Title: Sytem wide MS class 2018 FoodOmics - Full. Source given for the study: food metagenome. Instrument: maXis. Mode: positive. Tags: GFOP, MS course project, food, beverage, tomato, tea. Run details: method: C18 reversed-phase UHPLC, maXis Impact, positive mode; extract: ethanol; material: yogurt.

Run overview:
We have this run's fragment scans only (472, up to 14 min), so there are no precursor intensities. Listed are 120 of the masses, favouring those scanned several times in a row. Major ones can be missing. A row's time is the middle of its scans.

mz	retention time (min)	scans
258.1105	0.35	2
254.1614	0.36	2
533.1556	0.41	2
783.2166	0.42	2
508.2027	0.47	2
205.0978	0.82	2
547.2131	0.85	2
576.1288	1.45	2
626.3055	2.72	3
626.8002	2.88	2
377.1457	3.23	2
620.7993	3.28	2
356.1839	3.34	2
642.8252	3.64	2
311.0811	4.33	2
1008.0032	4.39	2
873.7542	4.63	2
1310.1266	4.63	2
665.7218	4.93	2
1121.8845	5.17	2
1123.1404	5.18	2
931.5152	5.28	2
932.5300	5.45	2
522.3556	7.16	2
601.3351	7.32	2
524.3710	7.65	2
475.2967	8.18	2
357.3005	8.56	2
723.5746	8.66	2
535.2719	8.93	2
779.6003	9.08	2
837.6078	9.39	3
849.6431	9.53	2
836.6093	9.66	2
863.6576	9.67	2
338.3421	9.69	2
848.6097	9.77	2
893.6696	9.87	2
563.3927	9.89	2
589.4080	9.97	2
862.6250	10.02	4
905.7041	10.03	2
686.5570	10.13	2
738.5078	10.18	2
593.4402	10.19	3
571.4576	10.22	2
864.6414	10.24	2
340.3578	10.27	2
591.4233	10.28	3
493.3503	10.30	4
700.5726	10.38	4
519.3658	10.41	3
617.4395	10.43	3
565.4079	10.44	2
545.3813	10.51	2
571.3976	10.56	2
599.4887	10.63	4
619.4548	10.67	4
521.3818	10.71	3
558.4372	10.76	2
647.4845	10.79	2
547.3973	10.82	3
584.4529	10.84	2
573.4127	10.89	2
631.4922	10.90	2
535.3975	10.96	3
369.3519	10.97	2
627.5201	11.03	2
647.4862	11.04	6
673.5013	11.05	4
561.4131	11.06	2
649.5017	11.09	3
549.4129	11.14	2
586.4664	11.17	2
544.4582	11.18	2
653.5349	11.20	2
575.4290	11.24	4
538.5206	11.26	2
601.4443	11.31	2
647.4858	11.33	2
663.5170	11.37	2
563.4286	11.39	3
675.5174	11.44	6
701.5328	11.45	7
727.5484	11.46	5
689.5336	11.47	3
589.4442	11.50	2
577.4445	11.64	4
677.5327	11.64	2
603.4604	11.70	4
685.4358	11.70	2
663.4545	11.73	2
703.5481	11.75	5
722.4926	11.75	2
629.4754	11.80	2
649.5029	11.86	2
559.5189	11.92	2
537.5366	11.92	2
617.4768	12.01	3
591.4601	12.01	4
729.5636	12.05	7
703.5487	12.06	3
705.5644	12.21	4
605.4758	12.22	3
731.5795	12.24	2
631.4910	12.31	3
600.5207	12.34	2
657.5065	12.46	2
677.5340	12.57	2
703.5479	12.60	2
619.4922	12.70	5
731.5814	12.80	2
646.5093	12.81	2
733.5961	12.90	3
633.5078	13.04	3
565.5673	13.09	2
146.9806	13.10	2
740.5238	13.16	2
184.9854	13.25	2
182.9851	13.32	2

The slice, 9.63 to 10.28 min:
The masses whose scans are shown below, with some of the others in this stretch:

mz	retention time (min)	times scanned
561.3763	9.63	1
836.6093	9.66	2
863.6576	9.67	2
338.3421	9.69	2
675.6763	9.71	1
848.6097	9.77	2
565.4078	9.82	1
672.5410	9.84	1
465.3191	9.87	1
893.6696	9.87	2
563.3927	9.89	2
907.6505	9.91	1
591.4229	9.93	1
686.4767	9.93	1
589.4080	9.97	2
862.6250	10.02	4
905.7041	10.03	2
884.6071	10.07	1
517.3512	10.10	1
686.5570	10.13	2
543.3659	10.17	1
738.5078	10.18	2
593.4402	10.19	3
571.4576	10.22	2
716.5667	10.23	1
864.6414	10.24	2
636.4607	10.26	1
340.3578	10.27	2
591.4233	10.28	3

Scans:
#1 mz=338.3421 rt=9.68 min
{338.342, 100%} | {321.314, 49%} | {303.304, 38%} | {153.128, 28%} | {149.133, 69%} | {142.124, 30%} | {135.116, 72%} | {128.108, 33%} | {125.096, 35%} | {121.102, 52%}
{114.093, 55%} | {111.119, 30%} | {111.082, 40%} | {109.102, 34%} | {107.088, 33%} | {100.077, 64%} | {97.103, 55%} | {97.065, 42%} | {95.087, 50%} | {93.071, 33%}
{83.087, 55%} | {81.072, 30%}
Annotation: Likely formula C22H43NO ([M+H]+, ion C22H44NO+).

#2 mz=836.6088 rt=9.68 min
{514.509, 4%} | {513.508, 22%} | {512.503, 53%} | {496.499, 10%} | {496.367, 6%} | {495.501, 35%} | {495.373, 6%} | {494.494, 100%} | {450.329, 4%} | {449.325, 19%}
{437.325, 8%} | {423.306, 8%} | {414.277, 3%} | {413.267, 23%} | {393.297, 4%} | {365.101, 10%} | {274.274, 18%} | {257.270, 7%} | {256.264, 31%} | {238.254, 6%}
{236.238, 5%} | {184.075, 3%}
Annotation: Probably Hex2Cer 32:0;O2, C44H85NO13, as [M+H]+. Estimated probability 0.71.
Peak assignments:
  236.238 = C16H30N+
  238.254 = C16H32N+
  256.264 = C16H34NO+
  423.306 = C32H39+
  494.494 = C32H64NO2+

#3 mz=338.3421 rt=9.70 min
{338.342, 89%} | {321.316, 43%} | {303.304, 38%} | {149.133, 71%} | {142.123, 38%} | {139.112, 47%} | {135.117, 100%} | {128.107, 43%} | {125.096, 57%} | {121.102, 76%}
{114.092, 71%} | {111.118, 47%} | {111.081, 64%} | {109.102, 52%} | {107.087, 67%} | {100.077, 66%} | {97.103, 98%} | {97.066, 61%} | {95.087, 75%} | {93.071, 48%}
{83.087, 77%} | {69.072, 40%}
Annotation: Likely formula C22H43NO ([M+H]+, ion C22H44NO+). Estimated probability 0.97. Likely class: Fatty Acyls.
Peak assignments:
  97.066 = C6H9O+
  100.077 = C5H10NO+
  107.087 = C8H11+
  109.102 = C8H13+
  111.081 = C7H11O+
  111.118 = C8H15+
  114.092 = C6H12NO+
  121.102 = C9H13+
  125.096 = C8H13O+
  128.107 = C7H14NO+
  135.117 = C10H15+
  139.112 = C9H15O+ loss of C13H29N
  142.123 = C8H16NO+ loss of C14H28
  149.133 = C11H17+
  321.316 = C22H41O+ loss of NH3
  338.342 = C22H44NO+ precursor

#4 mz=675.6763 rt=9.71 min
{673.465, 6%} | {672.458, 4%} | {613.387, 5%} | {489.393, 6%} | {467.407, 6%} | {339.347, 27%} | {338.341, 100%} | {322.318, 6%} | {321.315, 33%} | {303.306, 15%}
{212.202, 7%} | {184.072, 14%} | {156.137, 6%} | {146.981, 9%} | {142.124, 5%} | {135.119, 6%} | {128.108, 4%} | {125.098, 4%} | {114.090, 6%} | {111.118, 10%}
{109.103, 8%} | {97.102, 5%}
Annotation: Appears at about the same time as scan 1, and together they fit one molecule, C22H43NO, as [M+H]+ there and [2M+H]+ here. So this ion is probably C44H87N2O2+.

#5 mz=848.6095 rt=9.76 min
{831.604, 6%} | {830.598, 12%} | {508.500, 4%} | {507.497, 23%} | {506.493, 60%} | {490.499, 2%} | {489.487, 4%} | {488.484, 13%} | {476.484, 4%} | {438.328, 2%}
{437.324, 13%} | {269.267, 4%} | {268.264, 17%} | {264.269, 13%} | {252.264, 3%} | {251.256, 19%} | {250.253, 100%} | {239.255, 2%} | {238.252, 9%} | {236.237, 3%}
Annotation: Likely formula C45H85NO13 ([M+H]+, ion C45H86NO13+). Estimated probability 0.99. Likely class: Sphingolipids.
Peak assignments:
  250.253 = C17H32N+
  264.269 = C18H34N+
  268.264 = C17H34NO+
  476.484 = C32H62NO+
  488.484 = C33H62NO+

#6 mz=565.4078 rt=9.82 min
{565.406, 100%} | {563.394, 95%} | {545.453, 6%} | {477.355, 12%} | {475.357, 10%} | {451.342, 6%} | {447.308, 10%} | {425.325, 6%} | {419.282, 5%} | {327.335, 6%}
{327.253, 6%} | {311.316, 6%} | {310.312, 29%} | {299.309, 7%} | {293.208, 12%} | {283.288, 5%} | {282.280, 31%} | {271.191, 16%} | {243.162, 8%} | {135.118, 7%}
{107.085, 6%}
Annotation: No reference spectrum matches. No confident formula.

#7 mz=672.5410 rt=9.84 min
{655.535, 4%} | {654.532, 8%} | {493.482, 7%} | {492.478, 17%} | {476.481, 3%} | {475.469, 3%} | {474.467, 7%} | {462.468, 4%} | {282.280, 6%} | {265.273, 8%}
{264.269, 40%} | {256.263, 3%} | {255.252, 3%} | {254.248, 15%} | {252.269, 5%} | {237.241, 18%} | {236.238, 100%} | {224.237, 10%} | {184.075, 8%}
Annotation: HexCer 32:1;O2, C38H73NO8, [M+H]+; hexosylceramide by its class-specific fragments.
Peak assignments:
  224.237 = C15H30N+
  236.238 = C16H30N+
  252.269 = C17H34N+
  254.248 = C16H32NO+
  264.269 = C18H34N+
  282.280 = C18H36NO+
  492.478 = C32H62NO2+ loss of C6H12O6
  654.532 = C38H72NO7+ loss of H2O

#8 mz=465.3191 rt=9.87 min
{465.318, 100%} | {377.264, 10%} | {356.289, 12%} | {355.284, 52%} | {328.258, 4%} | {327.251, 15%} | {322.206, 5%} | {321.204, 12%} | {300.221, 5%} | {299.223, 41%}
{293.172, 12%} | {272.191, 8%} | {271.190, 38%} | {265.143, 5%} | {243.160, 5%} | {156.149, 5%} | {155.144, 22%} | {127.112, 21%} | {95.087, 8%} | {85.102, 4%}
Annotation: Ion formula probably C25H46NaO6+.
Peak assignments:
  85.102 = C6H13+
  127.112 = C8H15O+
  155.144 = C10H19O+
  243.160 = C13H23O4+
  271.190 = C13H28NaO4+ loss of C12H18O2
  299.223 = C17H31O4+ loss of C8H15NaO2
  327.251 = C17H36NaO4+ loss of C8H10O2
  355.284 = C19H40NaO4+ loss of C6H6O2
  465.318 = C25H46NaO6+ precursor

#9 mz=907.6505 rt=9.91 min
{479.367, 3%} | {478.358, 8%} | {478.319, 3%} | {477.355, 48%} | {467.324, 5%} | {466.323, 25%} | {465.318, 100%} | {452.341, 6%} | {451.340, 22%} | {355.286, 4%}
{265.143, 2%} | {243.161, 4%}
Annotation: Ion formula probably C50H92NaO12+.
Peak assignments:
  243.161 = C13H23O4+
  355.286 = C21H39O4+
  451.340 = C25H48NaO5+
  465.318 = C34H41O+
  477.355 = C27H50NaO5+

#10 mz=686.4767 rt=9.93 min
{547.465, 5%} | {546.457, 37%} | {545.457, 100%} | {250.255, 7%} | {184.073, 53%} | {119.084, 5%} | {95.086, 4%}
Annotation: Ion formula probably C37H69NO8P+. Estimated probability 0.87. Likely class: Glycerophospholipids.
Peak assignments:
  95.086 = C7H11+
  184.073 = C5H15NO4P+
  250.255 = C17H32N+
  545.457 = C35H61O4+ loss of C2H8NO4P

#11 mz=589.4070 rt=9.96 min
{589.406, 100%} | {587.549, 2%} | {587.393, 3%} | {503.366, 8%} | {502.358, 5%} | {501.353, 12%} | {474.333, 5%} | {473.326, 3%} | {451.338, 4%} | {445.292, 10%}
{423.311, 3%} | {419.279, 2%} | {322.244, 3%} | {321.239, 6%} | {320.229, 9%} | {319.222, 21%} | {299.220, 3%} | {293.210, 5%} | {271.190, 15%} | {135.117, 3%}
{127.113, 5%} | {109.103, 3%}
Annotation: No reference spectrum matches. No confident formula. By mass alone: 135.117 C10H15+, 127.113 C8H15O+.

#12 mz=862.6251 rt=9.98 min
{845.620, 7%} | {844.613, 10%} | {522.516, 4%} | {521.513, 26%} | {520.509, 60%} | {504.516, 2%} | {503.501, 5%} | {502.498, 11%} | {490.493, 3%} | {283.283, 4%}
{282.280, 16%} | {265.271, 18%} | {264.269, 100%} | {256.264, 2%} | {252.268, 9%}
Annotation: The ion is C46H88NO13+. A better scan would help confirm this.

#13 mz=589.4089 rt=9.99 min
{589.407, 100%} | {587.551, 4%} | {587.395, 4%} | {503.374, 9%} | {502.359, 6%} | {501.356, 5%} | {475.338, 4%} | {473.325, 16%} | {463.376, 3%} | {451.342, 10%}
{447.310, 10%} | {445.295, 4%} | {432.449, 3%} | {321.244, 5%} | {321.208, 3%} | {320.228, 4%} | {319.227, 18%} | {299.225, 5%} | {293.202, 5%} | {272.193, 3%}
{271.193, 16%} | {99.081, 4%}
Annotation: Ion formula probably C33H58NaO7+.
Peak assignments:
  99.081 = C6H11O+
  319.227 = C20H31O3+
  321.208 = C19H29O4+
  321.244 = C20H33O3+
  445.295 = C25H42NaO5+ loss of C8H16O2
  447.310 = C25H44NaO5+ loss of C8H14O2
  463.376 = C27H52NaO4+ loss of C6H6O3
  473.325 = C27H46NaO5+ loss of C6H12O2
  501.356 = C29H50NaO5+ loss of C4H8O2
  589.407 = C33H58NaO7+ precursor

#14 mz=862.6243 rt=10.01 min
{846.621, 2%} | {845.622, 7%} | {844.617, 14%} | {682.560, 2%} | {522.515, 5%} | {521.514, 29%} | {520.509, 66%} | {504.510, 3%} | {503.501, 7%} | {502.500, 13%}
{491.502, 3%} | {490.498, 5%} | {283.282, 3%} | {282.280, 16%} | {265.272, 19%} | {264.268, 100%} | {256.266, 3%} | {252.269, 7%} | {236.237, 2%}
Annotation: The ion is C46H88NO13+. A better scan would help confirm this.

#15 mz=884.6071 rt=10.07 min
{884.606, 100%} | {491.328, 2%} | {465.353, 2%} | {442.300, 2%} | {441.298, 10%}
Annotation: Probably Hex2Cer 34:1;O2, C46H87NO13, as [M+Na]+. A better scan would help confirm this. Estimated probability 0.77.

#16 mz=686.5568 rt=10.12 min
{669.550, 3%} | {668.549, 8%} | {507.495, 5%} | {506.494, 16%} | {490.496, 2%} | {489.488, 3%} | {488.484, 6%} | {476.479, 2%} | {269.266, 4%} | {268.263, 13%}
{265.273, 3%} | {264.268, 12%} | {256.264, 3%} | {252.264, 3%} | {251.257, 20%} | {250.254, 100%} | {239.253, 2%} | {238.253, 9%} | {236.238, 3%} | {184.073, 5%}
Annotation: A weak lead: HexCer 33:1;O2, C39H75NO8, [M+H]+. Estimated probability 0.56.
Peak assignments:
  238.253 = C16H32N+
  250.254 = C17H32N+
  488.484 = C33H62NO+ loss of C6H14O7
  506.494 = C33H64NO2+ loss of C6H12O6
  668.549 = C39H74NO7+ loss of H2O

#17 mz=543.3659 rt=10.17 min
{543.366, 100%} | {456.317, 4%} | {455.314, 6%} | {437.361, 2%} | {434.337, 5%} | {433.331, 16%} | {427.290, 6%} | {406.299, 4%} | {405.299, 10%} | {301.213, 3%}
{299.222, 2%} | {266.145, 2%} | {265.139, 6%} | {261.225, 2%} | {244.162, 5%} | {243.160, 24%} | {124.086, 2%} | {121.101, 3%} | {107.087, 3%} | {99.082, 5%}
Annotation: Ion formula probably C31H52NaO6+.
Peak assignments:
  99.082 = C6H11O+
  243.160 = C13H23O4+
  299.222 = C17H31O4+
  405.299 = C23H42NaO4+ loss of C8H10O2
  433.331 = C25H46NaO4+ loss of C6H6O2
  455.314 = C27H44NaO4+ loss of C4H8O2
  543.366 = C31H52NaO6+ precursor

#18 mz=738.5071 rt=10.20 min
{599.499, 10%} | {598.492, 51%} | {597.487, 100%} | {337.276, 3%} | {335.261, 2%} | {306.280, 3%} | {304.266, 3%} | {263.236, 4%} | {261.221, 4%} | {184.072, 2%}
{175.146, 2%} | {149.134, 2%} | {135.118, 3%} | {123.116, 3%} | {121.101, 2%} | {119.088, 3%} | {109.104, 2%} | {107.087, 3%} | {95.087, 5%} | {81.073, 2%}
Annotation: Lipid: PE 36:5 (C41H72NO8P, [M+H]+).

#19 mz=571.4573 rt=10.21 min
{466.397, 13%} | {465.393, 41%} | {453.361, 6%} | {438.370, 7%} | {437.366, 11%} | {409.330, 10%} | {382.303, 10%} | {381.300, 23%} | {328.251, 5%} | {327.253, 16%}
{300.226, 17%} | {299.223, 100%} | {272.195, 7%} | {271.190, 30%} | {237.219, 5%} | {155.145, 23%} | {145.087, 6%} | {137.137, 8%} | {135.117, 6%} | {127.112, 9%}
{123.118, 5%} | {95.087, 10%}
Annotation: Ion formula probably C33H63O7+.
Peak assignments:
  95.087 = C7H11+
  123.118 = C9H15+
  127.112 = C8H15O+
  135.117 = C10H15+
  145.087 = C7H13O3+
  299.223 = C17H31O4+
  327.253 = C19H35O4+
  381.300 = C23H41O4+ loss of C10H22O3
  453.361 = C27H49O5+ loss of C6H14O2

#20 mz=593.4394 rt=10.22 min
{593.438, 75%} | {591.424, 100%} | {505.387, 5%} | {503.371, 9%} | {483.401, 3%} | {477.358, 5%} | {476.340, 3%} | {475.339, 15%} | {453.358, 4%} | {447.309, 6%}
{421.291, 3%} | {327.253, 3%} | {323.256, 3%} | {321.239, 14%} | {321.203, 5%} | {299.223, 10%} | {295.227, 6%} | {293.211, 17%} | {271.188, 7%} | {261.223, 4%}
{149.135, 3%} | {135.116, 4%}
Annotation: Ion formula probably C33H62NaO7+.

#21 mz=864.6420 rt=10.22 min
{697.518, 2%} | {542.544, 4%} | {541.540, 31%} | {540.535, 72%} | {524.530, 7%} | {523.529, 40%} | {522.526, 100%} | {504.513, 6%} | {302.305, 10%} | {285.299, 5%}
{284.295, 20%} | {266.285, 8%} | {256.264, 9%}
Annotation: A weak lead: Hex2Cer 34:0;O2, C46H89NO13, [M+H]+.

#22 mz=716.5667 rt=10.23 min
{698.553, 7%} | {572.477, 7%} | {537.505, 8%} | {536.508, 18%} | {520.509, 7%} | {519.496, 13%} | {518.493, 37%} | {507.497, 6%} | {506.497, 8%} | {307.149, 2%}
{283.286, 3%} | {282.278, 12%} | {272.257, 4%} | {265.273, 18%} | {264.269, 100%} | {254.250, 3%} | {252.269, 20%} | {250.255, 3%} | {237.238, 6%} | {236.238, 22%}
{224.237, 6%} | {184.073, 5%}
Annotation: Likely formula C40H77NO9 ([M+H]+, ion C40H78NO9+). Estimated probability 0.98.
Peak assignments:
  236.238 = C16H30N+
  252.269 = C17H34N+
  264.269 = C18H34N+
  506.497 = C33H64NO2+
  518.493 = C34H64NO2+ loss of C6H14O7
  536.508 = C34H66NO3+ loss of C6H12O6
  537.505 = C38H65O+

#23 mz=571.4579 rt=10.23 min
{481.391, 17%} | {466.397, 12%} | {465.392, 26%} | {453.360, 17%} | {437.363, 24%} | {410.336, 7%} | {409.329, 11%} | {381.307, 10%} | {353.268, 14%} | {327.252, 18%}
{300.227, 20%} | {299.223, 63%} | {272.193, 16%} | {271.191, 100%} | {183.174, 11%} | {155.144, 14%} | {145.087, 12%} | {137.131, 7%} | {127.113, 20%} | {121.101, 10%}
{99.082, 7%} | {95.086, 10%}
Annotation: Ion formula probably C33H63O7+.
Peak assignments:
  95.086 = C7H11+
  121.101 = C9H13+
  127.113 = C8H15O+
  145.087 = C7H13O3+
  155.144 = C10H19O+
  271.191 = C15H27O4+
  299.223 = C17H31O4+
  437.363 = C27H49O4+ loss of C6H14O3
  453.360 = C27H49O5+ loss of C6H14O2
  481.391 = C29H53O5+ loss of C4H10O2

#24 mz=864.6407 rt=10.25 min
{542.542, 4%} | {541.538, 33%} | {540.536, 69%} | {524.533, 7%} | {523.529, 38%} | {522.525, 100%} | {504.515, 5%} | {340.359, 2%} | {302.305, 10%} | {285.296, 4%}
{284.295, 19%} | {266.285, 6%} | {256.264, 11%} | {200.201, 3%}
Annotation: A weak lead: Hex2Cer 34:0;O2, C46H89NO13, [M+H]+. Estimated probability 0.63.
Peak assignments:
  256.264 = C16H34NO+
  266.285 = C18H36N+
  504.515 = C34H66NO+
  522.525 = C34H68NO2+
  540.536 = C34H70NO3+

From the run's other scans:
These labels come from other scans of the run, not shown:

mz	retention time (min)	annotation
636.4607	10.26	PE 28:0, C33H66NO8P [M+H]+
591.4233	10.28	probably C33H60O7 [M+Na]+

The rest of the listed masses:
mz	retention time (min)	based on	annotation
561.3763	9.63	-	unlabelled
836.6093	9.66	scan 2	likely Hex2Cer 32:0;O2, C44H85NO13 [M+H]+
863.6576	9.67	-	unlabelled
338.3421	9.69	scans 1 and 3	probably C22H43NO [M+H]+
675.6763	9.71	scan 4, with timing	probably [2M+H]+ of the molecule that gives 338.3421 (C22H43NO)
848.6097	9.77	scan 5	probably C45H85NO13 [M+H]+
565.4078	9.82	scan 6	unlabelled
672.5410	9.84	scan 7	HexCer 32:1;O2, C38H73NO8 [M+H]+
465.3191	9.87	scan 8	tentatively C25H46NaO6+
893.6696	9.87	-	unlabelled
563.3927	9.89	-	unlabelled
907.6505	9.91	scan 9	tentatively C50H92NaO12+
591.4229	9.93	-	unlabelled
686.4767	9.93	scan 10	tentatively C37H69NO8P+
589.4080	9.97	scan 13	tentatively C33H58NaO7+
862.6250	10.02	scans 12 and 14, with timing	probably [M+H]+ of the molecule that gives 884.6071 (likely Hex2Cer 34:1;O2)
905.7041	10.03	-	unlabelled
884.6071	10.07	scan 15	likely Hex2Cer 34:1;O2, C46H87NO13 [M+Na]+
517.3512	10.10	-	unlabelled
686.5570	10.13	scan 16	tentatively HexCer 33:1;O2, C39H75NO8 [M+H]+
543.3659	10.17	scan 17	tentatively C31H52NaO6+
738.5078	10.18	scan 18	PE 36:5, C41H72NO8P [M+H]+
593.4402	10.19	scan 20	tentatively C33H62NaO7+
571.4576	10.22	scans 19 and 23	tentatively C33H63O7+
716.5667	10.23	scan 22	probably C40H77NO9 [M+H]+
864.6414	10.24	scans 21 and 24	tentatively Hex2Cer 34:0;O2, C46H89NO13 [M+H]+
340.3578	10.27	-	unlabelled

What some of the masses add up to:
- At 9.69 min, 2 masses probably come from one molecule, C22H43NO: 338.3421 [M+H]+ and 675.6763 [2M+H]+.
- At 10.07 min, 2 masses probably come from one molecule, likely Hex2Cer 34:1;O2 (C46H87NO13): 884.6071 [M+Na]+ and 862.6250 [M+H]+.